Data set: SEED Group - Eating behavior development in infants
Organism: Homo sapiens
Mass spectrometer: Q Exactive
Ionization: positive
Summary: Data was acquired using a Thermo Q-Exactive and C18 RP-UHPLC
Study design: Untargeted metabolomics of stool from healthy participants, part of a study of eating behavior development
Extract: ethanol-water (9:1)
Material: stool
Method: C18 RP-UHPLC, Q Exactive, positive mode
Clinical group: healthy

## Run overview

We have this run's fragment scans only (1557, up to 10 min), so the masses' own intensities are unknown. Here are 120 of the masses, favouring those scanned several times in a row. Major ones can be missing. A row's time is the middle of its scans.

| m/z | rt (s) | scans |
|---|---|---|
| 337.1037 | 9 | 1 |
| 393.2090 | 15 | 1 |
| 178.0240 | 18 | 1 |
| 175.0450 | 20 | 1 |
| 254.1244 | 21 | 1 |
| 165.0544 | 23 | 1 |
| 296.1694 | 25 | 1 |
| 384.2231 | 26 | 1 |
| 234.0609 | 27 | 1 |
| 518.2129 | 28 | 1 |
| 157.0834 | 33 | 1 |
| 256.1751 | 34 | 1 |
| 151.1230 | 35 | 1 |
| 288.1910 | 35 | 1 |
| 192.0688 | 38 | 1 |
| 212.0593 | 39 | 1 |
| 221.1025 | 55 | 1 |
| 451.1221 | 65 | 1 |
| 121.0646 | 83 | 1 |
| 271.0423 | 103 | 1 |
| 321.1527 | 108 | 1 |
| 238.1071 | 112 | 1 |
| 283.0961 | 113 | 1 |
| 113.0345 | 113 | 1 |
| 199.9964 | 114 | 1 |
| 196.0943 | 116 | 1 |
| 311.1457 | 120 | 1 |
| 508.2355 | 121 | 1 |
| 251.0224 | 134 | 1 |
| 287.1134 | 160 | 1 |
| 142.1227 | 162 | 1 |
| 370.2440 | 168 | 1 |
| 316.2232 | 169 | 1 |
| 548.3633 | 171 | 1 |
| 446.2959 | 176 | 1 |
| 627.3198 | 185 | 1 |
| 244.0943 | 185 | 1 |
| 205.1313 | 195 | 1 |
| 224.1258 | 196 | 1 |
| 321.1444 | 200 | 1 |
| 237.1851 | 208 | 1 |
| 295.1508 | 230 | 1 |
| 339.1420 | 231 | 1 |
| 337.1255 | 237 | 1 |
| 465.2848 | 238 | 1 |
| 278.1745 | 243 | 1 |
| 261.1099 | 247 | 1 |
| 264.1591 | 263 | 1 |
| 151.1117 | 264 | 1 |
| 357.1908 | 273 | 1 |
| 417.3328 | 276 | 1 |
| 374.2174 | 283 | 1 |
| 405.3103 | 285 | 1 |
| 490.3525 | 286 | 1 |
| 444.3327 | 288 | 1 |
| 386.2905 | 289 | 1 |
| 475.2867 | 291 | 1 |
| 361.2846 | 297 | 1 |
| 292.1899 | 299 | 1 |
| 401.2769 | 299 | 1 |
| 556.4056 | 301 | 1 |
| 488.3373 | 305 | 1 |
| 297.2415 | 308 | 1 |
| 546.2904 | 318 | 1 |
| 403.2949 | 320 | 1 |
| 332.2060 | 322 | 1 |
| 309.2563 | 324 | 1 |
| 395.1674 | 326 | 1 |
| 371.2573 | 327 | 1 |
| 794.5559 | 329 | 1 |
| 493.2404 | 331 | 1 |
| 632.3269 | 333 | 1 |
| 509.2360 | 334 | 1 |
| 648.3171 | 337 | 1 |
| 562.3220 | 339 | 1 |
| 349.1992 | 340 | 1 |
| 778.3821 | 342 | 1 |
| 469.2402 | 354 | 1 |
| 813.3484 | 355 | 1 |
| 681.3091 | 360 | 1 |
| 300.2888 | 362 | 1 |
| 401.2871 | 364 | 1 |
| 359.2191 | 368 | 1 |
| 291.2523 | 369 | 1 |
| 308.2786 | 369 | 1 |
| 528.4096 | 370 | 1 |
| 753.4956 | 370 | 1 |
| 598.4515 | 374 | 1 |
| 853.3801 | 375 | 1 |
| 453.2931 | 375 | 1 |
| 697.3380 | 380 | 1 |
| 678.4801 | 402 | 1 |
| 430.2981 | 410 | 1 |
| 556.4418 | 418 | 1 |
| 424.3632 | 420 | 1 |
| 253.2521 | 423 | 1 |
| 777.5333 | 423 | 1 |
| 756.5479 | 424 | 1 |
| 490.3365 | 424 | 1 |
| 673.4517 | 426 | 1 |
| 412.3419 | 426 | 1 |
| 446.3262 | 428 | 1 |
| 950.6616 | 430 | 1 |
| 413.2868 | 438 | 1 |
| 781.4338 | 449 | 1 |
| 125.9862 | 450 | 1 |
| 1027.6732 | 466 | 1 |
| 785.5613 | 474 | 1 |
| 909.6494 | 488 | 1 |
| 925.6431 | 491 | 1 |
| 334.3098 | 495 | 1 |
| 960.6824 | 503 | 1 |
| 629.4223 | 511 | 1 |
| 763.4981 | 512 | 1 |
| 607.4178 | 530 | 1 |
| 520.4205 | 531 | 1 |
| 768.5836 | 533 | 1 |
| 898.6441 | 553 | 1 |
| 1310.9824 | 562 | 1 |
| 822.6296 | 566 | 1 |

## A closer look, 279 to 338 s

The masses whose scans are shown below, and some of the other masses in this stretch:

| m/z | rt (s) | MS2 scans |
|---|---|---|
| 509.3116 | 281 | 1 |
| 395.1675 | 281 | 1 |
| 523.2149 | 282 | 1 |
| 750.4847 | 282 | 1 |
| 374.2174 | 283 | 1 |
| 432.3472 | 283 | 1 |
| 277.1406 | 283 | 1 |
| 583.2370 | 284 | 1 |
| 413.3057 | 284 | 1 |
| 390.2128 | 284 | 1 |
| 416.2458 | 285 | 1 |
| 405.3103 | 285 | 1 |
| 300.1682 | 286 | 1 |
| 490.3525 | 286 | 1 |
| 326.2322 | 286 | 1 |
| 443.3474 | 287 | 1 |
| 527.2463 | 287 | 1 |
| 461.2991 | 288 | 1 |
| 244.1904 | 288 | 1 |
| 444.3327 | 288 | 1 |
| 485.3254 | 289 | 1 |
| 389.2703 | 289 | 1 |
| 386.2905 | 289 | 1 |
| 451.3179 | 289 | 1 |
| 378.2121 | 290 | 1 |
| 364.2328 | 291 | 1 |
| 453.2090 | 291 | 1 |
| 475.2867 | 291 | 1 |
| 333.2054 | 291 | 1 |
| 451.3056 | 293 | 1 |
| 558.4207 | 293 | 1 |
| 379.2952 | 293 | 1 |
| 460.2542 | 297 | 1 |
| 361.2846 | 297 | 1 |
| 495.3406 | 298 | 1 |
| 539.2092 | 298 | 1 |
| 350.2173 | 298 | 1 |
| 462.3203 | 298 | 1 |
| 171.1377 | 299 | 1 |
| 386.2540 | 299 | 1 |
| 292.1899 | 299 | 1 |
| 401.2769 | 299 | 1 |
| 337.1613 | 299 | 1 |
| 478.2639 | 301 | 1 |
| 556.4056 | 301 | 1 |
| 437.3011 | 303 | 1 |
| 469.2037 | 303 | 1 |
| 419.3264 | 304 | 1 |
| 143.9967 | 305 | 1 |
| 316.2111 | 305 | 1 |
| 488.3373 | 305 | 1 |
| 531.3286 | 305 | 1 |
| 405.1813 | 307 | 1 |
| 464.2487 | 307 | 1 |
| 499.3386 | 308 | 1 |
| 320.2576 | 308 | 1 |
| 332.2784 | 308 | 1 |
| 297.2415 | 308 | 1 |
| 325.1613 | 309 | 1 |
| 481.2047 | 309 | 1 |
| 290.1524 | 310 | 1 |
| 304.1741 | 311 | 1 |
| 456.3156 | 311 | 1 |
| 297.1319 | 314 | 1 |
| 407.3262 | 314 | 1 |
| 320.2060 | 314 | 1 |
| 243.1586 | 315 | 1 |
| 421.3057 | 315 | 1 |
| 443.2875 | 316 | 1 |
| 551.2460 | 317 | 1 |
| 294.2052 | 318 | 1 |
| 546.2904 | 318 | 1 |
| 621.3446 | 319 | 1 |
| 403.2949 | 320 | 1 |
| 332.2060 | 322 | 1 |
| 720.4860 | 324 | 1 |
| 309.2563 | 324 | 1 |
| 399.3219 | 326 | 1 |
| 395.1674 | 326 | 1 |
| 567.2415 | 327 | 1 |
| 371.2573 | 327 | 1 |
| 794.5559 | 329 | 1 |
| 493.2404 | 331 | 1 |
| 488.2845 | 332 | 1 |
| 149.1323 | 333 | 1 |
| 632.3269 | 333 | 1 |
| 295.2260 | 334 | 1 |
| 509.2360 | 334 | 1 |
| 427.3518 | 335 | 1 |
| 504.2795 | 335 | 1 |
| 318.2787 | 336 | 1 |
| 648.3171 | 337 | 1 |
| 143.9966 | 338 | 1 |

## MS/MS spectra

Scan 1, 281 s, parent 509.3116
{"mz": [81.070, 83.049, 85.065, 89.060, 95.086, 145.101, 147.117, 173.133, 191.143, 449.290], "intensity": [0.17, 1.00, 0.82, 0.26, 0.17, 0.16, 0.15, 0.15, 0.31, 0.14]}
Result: Ion formula probably C28H45O8+.
Peak assignments:
81.070 = C6H9+
83.049 = C5H7O+
85.065 = C5H9O+
95.086 = C7H11+
145.101 = C11H13+
147.117 = C11H15+
173.133 = C13H17+
191.143 = C13H19O+
449.290 = C26H41O6+ loss of C2H4O2

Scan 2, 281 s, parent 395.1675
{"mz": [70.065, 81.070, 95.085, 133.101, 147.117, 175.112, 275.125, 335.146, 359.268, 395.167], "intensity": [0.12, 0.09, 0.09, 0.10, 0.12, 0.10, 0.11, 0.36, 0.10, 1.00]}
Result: Mass differences fit C2H4O2 to 335.146. By mass alone: 147.117 C11H15+, 95.085 C7H11+, 81.070 C6H9+, 70.065 C4H8N+.

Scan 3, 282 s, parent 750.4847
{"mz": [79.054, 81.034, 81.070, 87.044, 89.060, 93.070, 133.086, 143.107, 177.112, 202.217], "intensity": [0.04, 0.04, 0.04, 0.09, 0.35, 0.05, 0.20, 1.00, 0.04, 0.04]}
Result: Likely formula C34H68O16 ([M+NH4]+, ion C34H72NO16+).
Possible structures for C34H68O16 [M+NH4]+ (probability):
CCCCCC(=O)OCCOCCOCCOCCOCCOCCOCCOCCOCCOCCOCCOCCOCCOCCO (in silico), p=0.20
not listed, p=0.80
Peak assignments:
81.070 = C6H9+
87.044 = C4H7O2+
89.060 = C4H9O2+
93.070 = C7H9+
143.107 = C8H15O2+
202.217 = C12H28NO+

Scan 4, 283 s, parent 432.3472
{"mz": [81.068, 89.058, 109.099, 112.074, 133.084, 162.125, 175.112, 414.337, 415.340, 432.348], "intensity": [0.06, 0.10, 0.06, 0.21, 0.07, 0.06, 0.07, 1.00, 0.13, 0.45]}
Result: Likely formula C27H45NO3 ([M+H]+, ion C27H46NO3+). Class: Steroids and steroid derivatives. This scan alone may not settle the call.
Possible structures for C27H45NO3 [M+H]+ (probability):
CC(CCC(=O)NC1CC1)C1CCC2C3CCC4CC(O)CCC4(C)C3CC(O)C12C, p=0.12
Peimine, CC1CCC2N(C1)CC1C3CC4C(CC(O)C5CC(O)CCC54C)C3CCC1C2(C)O, p=0.03
not listed, p=0.85
Peak assignments:
175.112 = C12H15O+
414.337 = C27H44NO2+ loss of H2O
432.348 = C27H46NO3+ (precursor)

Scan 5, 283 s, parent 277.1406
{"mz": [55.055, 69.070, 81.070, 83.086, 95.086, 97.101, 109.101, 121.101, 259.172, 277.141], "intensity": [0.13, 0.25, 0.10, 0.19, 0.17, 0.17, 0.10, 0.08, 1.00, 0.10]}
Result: Likely formula C14H22O4 ([M+Na]+, ion C14H22NaO4+). This scan alone may not settle the call.
Peak assignments:
55.055 = C4H7+
69.070 = C5H9+
81.070 = C6H9+
83.086 = C6H11+
95.086 = C7H11+
97.101 = C7H13+
109.101 = C8H13+
121.101 = C9H13+
277.141 = C14H22NaO4+ (precursor)

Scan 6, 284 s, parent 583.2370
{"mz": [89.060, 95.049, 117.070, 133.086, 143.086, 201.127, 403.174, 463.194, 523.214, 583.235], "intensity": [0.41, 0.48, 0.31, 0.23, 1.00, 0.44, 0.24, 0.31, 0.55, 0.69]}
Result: Ion formula probably C26H40NaO13+.
Peak assignments:
89.060 = C4H9O2+
95.049 = C6H7O+
117.070 = C9H9+
143.086 = C11H11+
201.127 = C14H17O+
403.174 = C20H28NaO7+
463.194 = C22H32NaO9+
523.214 = C24H36NaO11+ loss of C2H4O2
583.235 = C26H40NaO13+ (precursor)

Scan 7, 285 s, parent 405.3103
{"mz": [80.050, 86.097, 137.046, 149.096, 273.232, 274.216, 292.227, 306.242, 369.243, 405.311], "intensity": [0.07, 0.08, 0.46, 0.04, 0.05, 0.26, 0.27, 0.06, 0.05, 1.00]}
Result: Ion formula probably C24H41N2O3+.
Peak assignments:
80.050 = C5H6N+
86.097 = C5H12N+
149.096 = C10H13O+
273.232 = C18H29N2+
274.216 = C18H28NO+
292.227 = C18H30NO2+
306.242 = C19H32NO2+ loss of C5H9NO
405.311 = C24H41N2O3+ (precursor)

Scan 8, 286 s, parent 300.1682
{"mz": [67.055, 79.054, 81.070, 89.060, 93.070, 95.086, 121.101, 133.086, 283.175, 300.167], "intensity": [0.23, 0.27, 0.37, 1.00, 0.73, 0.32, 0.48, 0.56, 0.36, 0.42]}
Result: By mass alone: 121.101 C9H13+, 95.086 C7H11+, 93.070 C7H9+, 89.060 C4H9O2+, 81.070 C6H9+, 79.054 C6H7+, 67.055 C5H7+.

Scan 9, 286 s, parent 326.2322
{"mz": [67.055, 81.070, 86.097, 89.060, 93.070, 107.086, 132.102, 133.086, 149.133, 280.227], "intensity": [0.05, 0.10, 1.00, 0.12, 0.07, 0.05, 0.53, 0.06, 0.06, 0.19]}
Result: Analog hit: 3-hydroxylauroyl leucine | CCCCCCCCCC(O)CC(=O)NC(CC(C)C)C(=O)O | [M+H-H2O]+ | delta +13.9793 | +O -H2. Ion formula C18H32NO4+. Likely change: CH2 oxidized to a carbonyl. The link is tentative.
Peak assignments:
67.055 = C5H7+
81.070 = C6H9+
86.097 = C5H12N+
93.070 = C7H9+
107.086 = C8H11+
132.102 = C6H14NO2+
280.227 = C17H30NO2+ loss of CH2O2

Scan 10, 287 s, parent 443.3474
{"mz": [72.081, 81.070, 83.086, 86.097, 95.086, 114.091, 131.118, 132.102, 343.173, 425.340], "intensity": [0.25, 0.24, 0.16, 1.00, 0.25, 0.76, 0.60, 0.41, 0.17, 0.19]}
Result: Likely formula C24H46N2O5 ([M+H]+, ion C24H47N2O5+).
Peak assignments:
72.081 = C4H10N+
81.070 = C6H9+
83.086 = C6H11+
86.097 = C5H12N+
95.086 = C7H11+
114.091 = C6H12NO+
131.118 = C6H15N2O+
132.102 = C6H14NO2+

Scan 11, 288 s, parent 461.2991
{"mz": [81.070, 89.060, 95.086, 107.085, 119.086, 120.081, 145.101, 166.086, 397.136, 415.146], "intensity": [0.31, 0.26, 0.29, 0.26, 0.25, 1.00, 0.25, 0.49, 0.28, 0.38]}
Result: By mass alone: 145.101 C11H13+, 120.081 C8H10N+, 119.086 C9H11+, 107.085 C8H11+, 95.086 C7H11+, 89.060 C4H9O2+, 81.070 C6H9+.

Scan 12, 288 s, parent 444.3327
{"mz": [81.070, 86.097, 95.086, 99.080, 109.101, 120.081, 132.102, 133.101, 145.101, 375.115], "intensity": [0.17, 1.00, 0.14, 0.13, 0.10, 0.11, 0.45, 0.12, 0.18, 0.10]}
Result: Ion formula probably C24H46NO6+. This ion alone may not settle the call.
Peak assignments:
81.070 = C6H9+
86.097 = C5H12N+
95.086 = C7H11+
99.080 = C6H11O+
109.101 = C8H13+
120.081 = C8H10N+
132.102 = C6H14NO2+
145.101 = C11H13+

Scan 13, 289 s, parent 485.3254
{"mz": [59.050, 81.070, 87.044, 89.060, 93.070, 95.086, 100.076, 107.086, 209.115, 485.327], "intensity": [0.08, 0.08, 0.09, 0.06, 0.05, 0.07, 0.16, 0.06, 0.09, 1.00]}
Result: By mass alone: 107.086 C8H11+, 100.076 C5H10NO+, 95.086 C7H11+, 93.070 C7H9+, 89.060 C4H9O2+, 87.044 C4H7O2+, 81.070 C6H9+, 59.050 C3H7O+.

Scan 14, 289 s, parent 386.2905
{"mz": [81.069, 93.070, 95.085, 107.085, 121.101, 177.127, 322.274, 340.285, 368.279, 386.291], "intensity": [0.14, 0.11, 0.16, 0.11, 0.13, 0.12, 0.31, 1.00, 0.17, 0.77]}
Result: Likely formula C21H39NO5 ([M+H]+, ion C21H40NO5+).
Peak assignments:
81.069 = C6H9+
93.070 = C7H9+
95.085 = C7H11+
107.085 = C8H11+
121.101 = C9H13+
177.127 = C12H17O+
322.274 = C20H36NO2+ loss of CH2O2 + H2O
340.285 = C20H38NO3+ loss of CH2O2
368.279 = C21H38NO4+ loss of H2O
386.291 = C21H40NO5+ (precursor)

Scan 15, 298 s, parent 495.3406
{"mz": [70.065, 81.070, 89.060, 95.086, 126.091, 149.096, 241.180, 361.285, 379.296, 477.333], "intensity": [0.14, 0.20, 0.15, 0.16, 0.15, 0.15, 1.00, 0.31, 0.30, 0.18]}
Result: Ion formula probably C27H47N2O6+.
Peak assignments:
70.065 = C4H8N+
81.070 = C6H9+
95.086 = C7H11+
126.091 = C7H12NO+
149.096 = C10H13O+
241.180 = C14H25O3+
361.285 = C22H37N2O2+
379.296 = C22H39N2O3+
477.333 = C27H45N2O5+ loss of H2O

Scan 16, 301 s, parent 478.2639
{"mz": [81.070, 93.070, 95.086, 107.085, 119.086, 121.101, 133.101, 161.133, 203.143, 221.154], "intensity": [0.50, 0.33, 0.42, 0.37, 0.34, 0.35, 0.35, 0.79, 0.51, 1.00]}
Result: Likely formula C22H36O10 ([M+NH4]+, ion C22H40NO10+).
Peak assignments:
81.070 = C6H9+
93.070 = C7H9+
95.086 = C7H11+
107.085 = C8H11+
119.086 = C9H11+
121.101 = C9H13+
161.133 = C12H17+
203.143 = C14H19O+
221.154 = C14H21O2+

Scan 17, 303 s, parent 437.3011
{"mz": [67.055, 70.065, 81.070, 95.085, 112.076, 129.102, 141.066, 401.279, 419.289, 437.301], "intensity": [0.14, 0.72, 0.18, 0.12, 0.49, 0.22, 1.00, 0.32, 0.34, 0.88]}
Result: Ion formula probably C24H41N2O5+.
Peak assignments:
67.055 = C5H7+
70.065 = C4H8N+
81.070 = C6H9+
95.085 = C7H11+
112.076 = C6H10NO+
129.102 = C6H13N2O+
141.066 = C6H9N2O2+
401.279 = C24H37N2O3+ loss of 2 H2O
419.289 = C24H39N2O4+ loss of H2O
437.301 = C24H41N2O5+ (precursor)

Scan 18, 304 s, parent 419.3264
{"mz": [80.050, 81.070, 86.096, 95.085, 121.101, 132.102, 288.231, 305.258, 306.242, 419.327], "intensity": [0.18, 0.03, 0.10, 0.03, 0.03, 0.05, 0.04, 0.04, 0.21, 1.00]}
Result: Ion formula probably C25H43N2O3+.
Peak assignments:
80.050 = C5H6N+
81.070 = C6H9+
86.096 = C5H12N+
95.085 = C7H11+
121.101 = C9H13+
132.102 = C6H14NO2+
288.231 = C19H30NO+
305.258 = C19H33N2O+
306.242 = C19H32NO2+
419.327 = C25H43N2O3+ (precursor)

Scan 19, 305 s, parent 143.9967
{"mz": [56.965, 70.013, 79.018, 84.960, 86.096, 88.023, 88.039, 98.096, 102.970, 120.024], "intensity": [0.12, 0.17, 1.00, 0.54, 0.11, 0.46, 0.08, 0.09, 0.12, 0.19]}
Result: By mass alone: 79.018 C5H3O+.

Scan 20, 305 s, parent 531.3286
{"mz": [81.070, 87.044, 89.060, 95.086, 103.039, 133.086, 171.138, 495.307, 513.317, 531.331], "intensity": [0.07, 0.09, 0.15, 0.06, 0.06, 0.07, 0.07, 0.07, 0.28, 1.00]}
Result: Mass differences fit H2O to 513.317, 2 H2O to 495.307. By mass alone: 171.138 C10H19O2+, 103.039 C4H7O3+, 95.086 C7H11+, 89.060 C4H9O2+, 87.044 C4H7O2+, 81.070 C6H9+. Tentative formulas, best first: C26H47N2O9+, score 0.28.

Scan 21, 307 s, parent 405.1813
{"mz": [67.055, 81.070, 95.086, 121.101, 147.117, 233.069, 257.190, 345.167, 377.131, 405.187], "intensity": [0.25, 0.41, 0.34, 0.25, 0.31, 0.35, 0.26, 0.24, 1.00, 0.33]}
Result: By mass alone: 147.117 C11H15+, 121.101 C9H13+, 95.086 C7H11+, 81.070 C6H9+, 67.055 C5H7+.

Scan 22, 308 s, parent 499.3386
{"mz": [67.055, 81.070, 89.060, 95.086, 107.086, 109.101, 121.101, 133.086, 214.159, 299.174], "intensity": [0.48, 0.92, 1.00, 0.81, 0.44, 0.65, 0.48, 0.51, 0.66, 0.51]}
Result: By mass alone: 121.101 C9H13+, 109.101 C8H13+, 107.086 C8H11+, 95.086 C7H11+, 89.060 C4H9O2+, 81.070 C6H9+, 67.055 C5H7+. Tentative formulas, best first: C26H47N2O7+, score 0.15.

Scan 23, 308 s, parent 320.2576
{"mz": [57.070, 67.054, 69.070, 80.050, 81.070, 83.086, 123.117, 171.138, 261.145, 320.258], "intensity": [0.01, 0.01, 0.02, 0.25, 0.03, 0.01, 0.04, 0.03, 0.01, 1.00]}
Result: Composition C20H34NO2+; not identified further.
Peak assignments:
57.070 = C4H9+
67.054 = C5H7+
69.070 = C5H9+
80.050 = C5H6N+
81.070 = C6H9+
83.086 = C6H11+
123.117 = C9H15+
171.138 = C10H19O2+
320.258 = C20H34NO2+ (precursor)

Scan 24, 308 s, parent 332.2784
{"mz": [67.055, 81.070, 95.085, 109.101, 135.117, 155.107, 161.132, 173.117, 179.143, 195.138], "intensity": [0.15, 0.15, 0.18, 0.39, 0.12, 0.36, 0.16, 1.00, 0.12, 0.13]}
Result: Likely formula C18H34O4 ([M+NH4]+, ion C18H38NO4+). Class: Fatty Acyls.
Peak assignments:
67.055 = C5H7+
81.070 = C6H9+
95.085 = C7H11+
109.101 = C8H13+
135.117 = C10H15+
155.107 = C9H15O2+
161.132 = C12H17+
173.117 = C9H17O3+
179.143 = C12H19O+

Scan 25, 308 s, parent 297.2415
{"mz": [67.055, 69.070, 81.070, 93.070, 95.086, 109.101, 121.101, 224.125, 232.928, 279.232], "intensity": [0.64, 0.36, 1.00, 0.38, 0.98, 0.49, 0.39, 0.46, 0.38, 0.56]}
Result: A weak lead: FA 18:1;O2, C18H34O4, [M+H-H2O]+.
Peak assignments:
67.055 = C5H7+
69.070 = C5H9+
81.070 = C6H9+
93.070 = C7H9+
95.086 = C7H11+
109.101 = C8H13+
121.101 = C9H13+
279.232 = C18H31O2+ loss of H2O

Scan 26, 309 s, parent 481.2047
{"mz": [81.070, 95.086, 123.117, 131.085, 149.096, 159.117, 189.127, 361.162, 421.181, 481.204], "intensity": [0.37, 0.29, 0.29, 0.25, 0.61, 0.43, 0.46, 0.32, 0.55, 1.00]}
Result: Likely formula C22H34O10 ([M+Na]+, ion C22H34NaO10+). This scan alone may not settle the call.
Peak assignments:
81.070 = C6H9+
95.086 = C7H11+
123.117 = C9H15+
131.085 = C10H11+
149.096 = C10H13O+
159.117 = C12H15+
189.127 = C13H17O+
361.162 = C18H26NaO6+
421.181 = C20H30NaO8+ loss of C2H4O2
481.204 = C22H34NaO10+ (precursor)

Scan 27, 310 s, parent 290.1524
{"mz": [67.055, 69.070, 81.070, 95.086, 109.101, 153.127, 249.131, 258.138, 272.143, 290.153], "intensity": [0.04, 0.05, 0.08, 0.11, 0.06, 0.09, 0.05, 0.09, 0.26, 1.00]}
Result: Mass differences fit H2O to 272.143. By mass alone: 153.127 C10H17O+, 109.101 C8H13+, 95.086 C7H11+, 81.070 C6H9+, 69.070 C5H9+, 67.055 C5H7+.

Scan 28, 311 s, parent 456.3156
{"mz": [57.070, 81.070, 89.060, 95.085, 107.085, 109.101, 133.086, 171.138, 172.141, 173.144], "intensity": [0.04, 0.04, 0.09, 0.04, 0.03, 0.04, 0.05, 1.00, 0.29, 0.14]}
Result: By mass alone: 171.138 C10H19O2+, 89.060 C4H9O2+. Tentative formulas, best first: C21H46NO9+, score 0.20.

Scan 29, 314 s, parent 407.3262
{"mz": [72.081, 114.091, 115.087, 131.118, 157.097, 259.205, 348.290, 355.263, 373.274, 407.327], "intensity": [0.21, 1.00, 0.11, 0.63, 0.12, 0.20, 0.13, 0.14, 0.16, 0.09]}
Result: Likely formula C24H42N2O3 ([M+H]+, ion C24H43N2O3+).
Peak assignments:
72.081 = C4H10N+
114.091 = C6H12NO+
115.087 = C5H11N2O+
131.118 = C6H15N2O+
157.097 = C7H13N2O2+
259.205 = C18H27O+
348.290 = C22H38NO2+ loss of C2H5NO
407.327 = C24H43N2O3+ (precursor)

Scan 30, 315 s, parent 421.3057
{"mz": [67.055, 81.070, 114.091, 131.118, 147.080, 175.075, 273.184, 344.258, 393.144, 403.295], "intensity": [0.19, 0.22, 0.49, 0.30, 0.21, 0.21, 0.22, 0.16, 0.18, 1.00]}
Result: Likely formula C24H40N2O4 ([M+H]+, ion C24H41N2O4+).
Peak assignments:
67.055 = C5H7+
81.070 = C6H9+
114.091 = C6H12NO+
131.118 = C6H15N2O+
147.080 = C10H11O+
175.075 = C11H11O2+
273.184 = C18H25O2+
344.258 = C22H34NO2+ loss of C2H7NO2
403.295 = C24H39N2O3+ loss of H2O

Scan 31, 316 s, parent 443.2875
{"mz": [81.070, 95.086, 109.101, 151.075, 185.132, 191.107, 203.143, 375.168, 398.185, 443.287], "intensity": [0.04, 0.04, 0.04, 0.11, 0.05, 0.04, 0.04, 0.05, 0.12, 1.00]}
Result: Appears at about the same time as scan 30, and together they fit one molecule, C24H40N2O4, as [M+H]+ there and [M+Na]+ here. The ion is then C24H40N2NaO4+.
Peak assignments:
81.070 = C6H9+
95.086 = C7H11+
109.101 = C8H13+
151.075 = C9H11O2+
185.132 = C14H17+
191.107 = C12H15O2+
203.143 = C14H19O+
443.287 = C24H40N2NaO4+ (precursor)

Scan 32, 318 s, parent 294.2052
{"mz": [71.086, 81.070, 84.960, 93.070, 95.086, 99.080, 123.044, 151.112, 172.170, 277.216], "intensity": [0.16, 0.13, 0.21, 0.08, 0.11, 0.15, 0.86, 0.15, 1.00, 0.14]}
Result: Likely formula C17H27NO3 ([M+H]+, ion C17H28NO3+). Class: Phenols.
Peak assignments:
71.086 = C5H11+
81.070 = C6H9+
93.070 = C7H9+
95.086 = C7H11+
99.080 = C6H11O+
123.044 = C7H7O2+
151.112 = C10H15O+
172.170 = C10H22NO+

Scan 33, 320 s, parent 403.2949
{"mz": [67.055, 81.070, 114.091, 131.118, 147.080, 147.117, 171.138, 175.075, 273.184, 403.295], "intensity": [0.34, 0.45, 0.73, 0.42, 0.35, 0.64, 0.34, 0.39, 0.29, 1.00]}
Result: Elutes with scan 30, and together they fit one molecule, C24H40N2O4, as [M+H]+ there and [M+H-H2O]+ here. The ion is then C24H39N2O3+.
Peak assignments:
67.055 = C5H7+
81.070 = C6H9+
114.091 = C6H12NO+
131.118 = C6H15N2O+
147.080 = C10H11O+
147.117 = C11H15+
171.138 = C10H19O2+
175.075 = C11H11O2+
273.184 = C18H25O2+
403.295 = C24H39N2O3+ (precursor)

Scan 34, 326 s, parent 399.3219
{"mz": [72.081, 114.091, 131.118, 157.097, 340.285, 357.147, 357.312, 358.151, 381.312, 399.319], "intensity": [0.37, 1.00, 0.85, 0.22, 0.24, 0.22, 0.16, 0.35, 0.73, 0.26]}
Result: Likely formula C22H42N2O4 ([M+H]+, ion C22H43N2O4+).
Peak assignments:
72.081 = C4H10N+
114.091 = C6H12NO+
131.118 = C6H15N2O+
157.097 = C7H13N2O2+
340.285 = C20H38NO3+ loss of C2H5NO
357.312 = C20H41N2O3+ loss of C2H2O
381.312 = C22H41N2O3+ loss of H2O
399.319 = C22H43N2O4+ (precursor)

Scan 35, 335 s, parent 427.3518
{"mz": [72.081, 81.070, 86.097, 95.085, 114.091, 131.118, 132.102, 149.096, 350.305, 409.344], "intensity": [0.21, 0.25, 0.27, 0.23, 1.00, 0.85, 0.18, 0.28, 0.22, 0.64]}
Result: Likely formula C24H46N2O4 ([M+H]+, ion C24H47N2O4+).
Peak assignments:
72.081 = C4H10N+
81.070 = C6H9+
86.097 = C5H12N+
95.085 = C7H11+
114.091 = C6H12NO+
131.118 = C6H15N2O+
132.102 = C6H14NO2+
149.096 = C10H13O+
350.305 = C22H40NO2+ loss of C2H7NO2
409.344 = C24H45N2O3+ loss of H2O

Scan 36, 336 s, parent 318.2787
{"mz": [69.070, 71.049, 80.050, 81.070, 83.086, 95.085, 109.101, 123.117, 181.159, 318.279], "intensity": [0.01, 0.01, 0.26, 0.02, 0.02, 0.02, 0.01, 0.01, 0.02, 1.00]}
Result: Composition C21H36NO+; not identified further.
Peak assignments:
69.070 = C5H9+
80.050 = C5H6N+
81.070 = C6H9+
83.086 = C6H11+
95.085 = C7H11+
109.101 = C8H13+
181.159 = C12H21O+
318.279 = C21H36NO+ (precursor)

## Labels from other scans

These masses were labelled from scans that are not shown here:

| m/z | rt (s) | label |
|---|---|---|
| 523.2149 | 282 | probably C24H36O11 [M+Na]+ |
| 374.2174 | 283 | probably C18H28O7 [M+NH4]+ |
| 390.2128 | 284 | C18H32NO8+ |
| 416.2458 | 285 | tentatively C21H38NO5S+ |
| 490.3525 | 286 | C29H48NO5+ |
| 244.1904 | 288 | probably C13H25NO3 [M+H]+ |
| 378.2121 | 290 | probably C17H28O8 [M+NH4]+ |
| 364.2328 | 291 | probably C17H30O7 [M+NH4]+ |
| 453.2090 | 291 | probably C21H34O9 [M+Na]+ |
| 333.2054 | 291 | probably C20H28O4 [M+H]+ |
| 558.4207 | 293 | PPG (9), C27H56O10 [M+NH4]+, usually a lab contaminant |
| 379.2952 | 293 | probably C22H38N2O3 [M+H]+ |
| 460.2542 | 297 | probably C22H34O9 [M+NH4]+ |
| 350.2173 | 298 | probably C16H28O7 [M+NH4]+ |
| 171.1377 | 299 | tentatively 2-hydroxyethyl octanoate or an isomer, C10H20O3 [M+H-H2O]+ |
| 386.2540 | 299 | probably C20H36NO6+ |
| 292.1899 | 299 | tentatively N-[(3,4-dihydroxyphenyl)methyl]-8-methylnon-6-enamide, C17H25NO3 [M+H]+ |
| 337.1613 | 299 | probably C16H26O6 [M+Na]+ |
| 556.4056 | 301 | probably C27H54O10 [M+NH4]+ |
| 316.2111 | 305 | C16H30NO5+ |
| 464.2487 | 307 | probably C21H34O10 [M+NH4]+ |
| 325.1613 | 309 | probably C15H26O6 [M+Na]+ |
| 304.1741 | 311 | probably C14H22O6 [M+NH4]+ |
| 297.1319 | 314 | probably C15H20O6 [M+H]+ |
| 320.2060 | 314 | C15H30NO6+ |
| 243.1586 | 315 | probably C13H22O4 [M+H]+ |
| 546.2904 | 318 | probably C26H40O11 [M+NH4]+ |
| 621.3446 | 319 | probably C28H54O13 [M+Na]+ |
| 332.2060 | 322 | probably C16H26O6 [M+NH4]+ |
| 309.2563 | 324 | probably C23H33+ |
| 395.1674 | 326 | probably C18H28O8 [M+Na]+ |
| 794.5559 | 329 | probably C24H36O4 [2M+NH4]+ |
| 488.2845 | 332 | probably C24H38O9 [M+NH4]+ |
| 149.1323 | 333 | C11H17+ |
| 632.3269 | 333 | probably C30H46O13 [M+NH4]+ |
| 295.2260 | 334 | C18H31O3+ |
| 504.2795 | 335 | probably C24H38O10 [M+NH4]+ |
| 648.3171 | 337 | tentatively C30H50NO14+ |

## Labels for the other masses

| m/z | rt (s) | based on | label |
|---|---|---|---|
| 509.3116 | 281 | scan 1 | tentatively C28H45O8+ |
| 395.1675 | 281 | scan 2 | unlabelled |
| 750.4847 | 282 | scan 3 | probably C34H68O16 [M+NH4]+ |
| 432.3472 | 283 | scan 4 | probably C27H45NO3 [M+H]+ |
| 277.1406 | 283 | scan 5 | probably C14H22O4 [M+Na]+ |
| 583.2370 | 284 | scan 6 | tentatively C26H40NaO13+ |
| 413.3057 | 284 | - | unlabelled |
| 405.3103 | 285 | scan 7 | tentatively C24H41N2O3+ |
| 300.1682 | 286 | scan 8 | unlabelled |
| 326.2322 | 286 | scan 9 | C18H32NO4+ |
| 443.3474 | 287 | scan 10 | probably C24H46N2O5 [M+H]+ |
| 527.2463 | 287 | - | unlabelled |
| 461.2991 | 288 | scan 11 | unlabelled |
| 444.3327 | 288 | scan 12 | tentatively C24H46NO6+ |
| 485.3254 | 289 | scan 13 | unlabelled |
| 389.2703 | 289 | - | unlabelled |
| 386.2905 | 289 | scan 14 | probably C21H39NO5 [M+H]+ |
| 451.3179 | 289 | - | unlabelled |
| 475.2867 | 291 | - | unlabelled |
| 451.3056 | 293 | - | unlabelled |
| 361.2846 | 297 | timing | probably [M+H-H2O]+ of the molecule that gives 379.2952 (C22H38N2O3) |
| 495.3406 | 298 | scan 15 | tentatively C27H47N2O6+ |
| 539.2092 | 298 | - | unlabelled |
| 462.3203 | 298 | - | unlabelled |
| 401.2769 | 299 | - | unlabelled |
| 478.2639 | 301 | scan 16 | probably C22H36O10 [M+NH4]+ |
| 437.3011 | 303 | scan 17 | tentatively C24H41N2O5+ |
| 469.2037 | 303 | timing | probably [M+Na]+ of the molecule that gives 464.2487 (C21H34O10) |
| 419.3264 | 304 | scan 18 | tentatively C25H43N2O3+ |
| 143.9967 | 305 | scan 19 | unlabelled |
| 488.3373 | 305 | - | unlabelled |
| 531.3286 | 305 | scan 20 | unlabelled |
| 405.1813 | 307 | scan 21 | unlabelled |
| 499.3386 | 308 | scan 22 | unlabelled |
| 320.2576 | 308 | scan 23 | C20H34NO2+ |
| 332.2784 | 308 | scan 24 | probably C18H34O4 [M+NH4]+ |
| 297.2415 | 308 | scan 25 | tentatively FA 18:1;O2, C18H34O4 [M+H-H2O]+ |
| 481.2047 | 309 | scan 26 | probably C22H34O10 [M+Na]+ |
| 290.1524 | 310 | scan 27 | unlabelled |
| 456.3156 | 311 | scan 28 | unlabelled |
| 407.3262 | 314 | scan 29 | probably C24H42N2O3 [M+H]+ |
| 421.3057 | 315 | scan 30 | probably C24H40N2O4 [M+H]+ |
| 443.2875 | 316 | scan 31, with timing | probably [M+Na]+ of the molecule that gives 421.3057 (C24H40N2O4) |
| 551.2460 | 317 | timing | probably [M+Na]+ of the molecule that gives 546.2904 (C26H40O11) |
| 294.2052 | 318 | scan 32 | probably C17H27NO3 [M+H]+ |
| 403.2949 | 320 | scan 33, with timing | probably [M+H-H2O]+ of the molecule that gives 421.3057 (C24H40N2O4) |
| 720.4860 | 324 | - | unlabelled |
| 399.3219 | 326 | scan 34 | probably C22H42N2O4 [M+H]+ |
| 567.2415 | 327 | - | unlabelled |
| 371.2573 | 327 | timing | probably [M+H-H2O]+ of the molecule that gives 794.5559 (C24H36O4) |
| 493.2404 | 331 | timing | probably [M+Na]+ of the molecule that gives 488.2845 (C24H38O9) |
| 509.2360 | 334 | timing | probably [M+Na]+ of the molecule that gives 504.2795 (C24H38O10) |
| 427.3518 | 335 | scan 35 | probably C24H46N2O4 [M+H]+ |
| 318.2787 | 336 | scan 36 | C21H36NO+ |
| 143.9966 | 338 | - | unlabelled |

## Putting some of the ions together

- At 293 s, 2 masses probably come from one molecule, C22H38N2O3: 379.2952 [M+H]+ and 361.2846 [M+H-H2O]+.
- At 307 s, 2 masses probably come from one molecule, C21H34O10: 464.2487 [M+NH4]+ and 469.2037 [M+Na]+.
- At 315 s, 3 masses probably come from one molecule, C24H40N2O4: 421.3057 [M+H]+, 443.2875 [M+Na]+ and 403.2949 [M+H-H2O]+.
- At 318 s, 2 masses probably come from one molecule, C26H40O11: 546.2904 [M+NH4]+ and 551.2460 [M+Na]+.
- At 329 s, 2 masses probably come from one molecule, C24H36O4: 794.5559 [2M+NH4]+ and 371.2573 [M+H-H2O]+.
- At 332 s, 2 masses probably come from one molecule, C24H38O9: 488.2845 [M+NH4]+ and 493.2404 [M+Na]+.
- At 335 s, 2 masses probably come from one molecule, C24H38O10: 504.2795 [M+NH4]+ and 509.2360 [M+Na]+.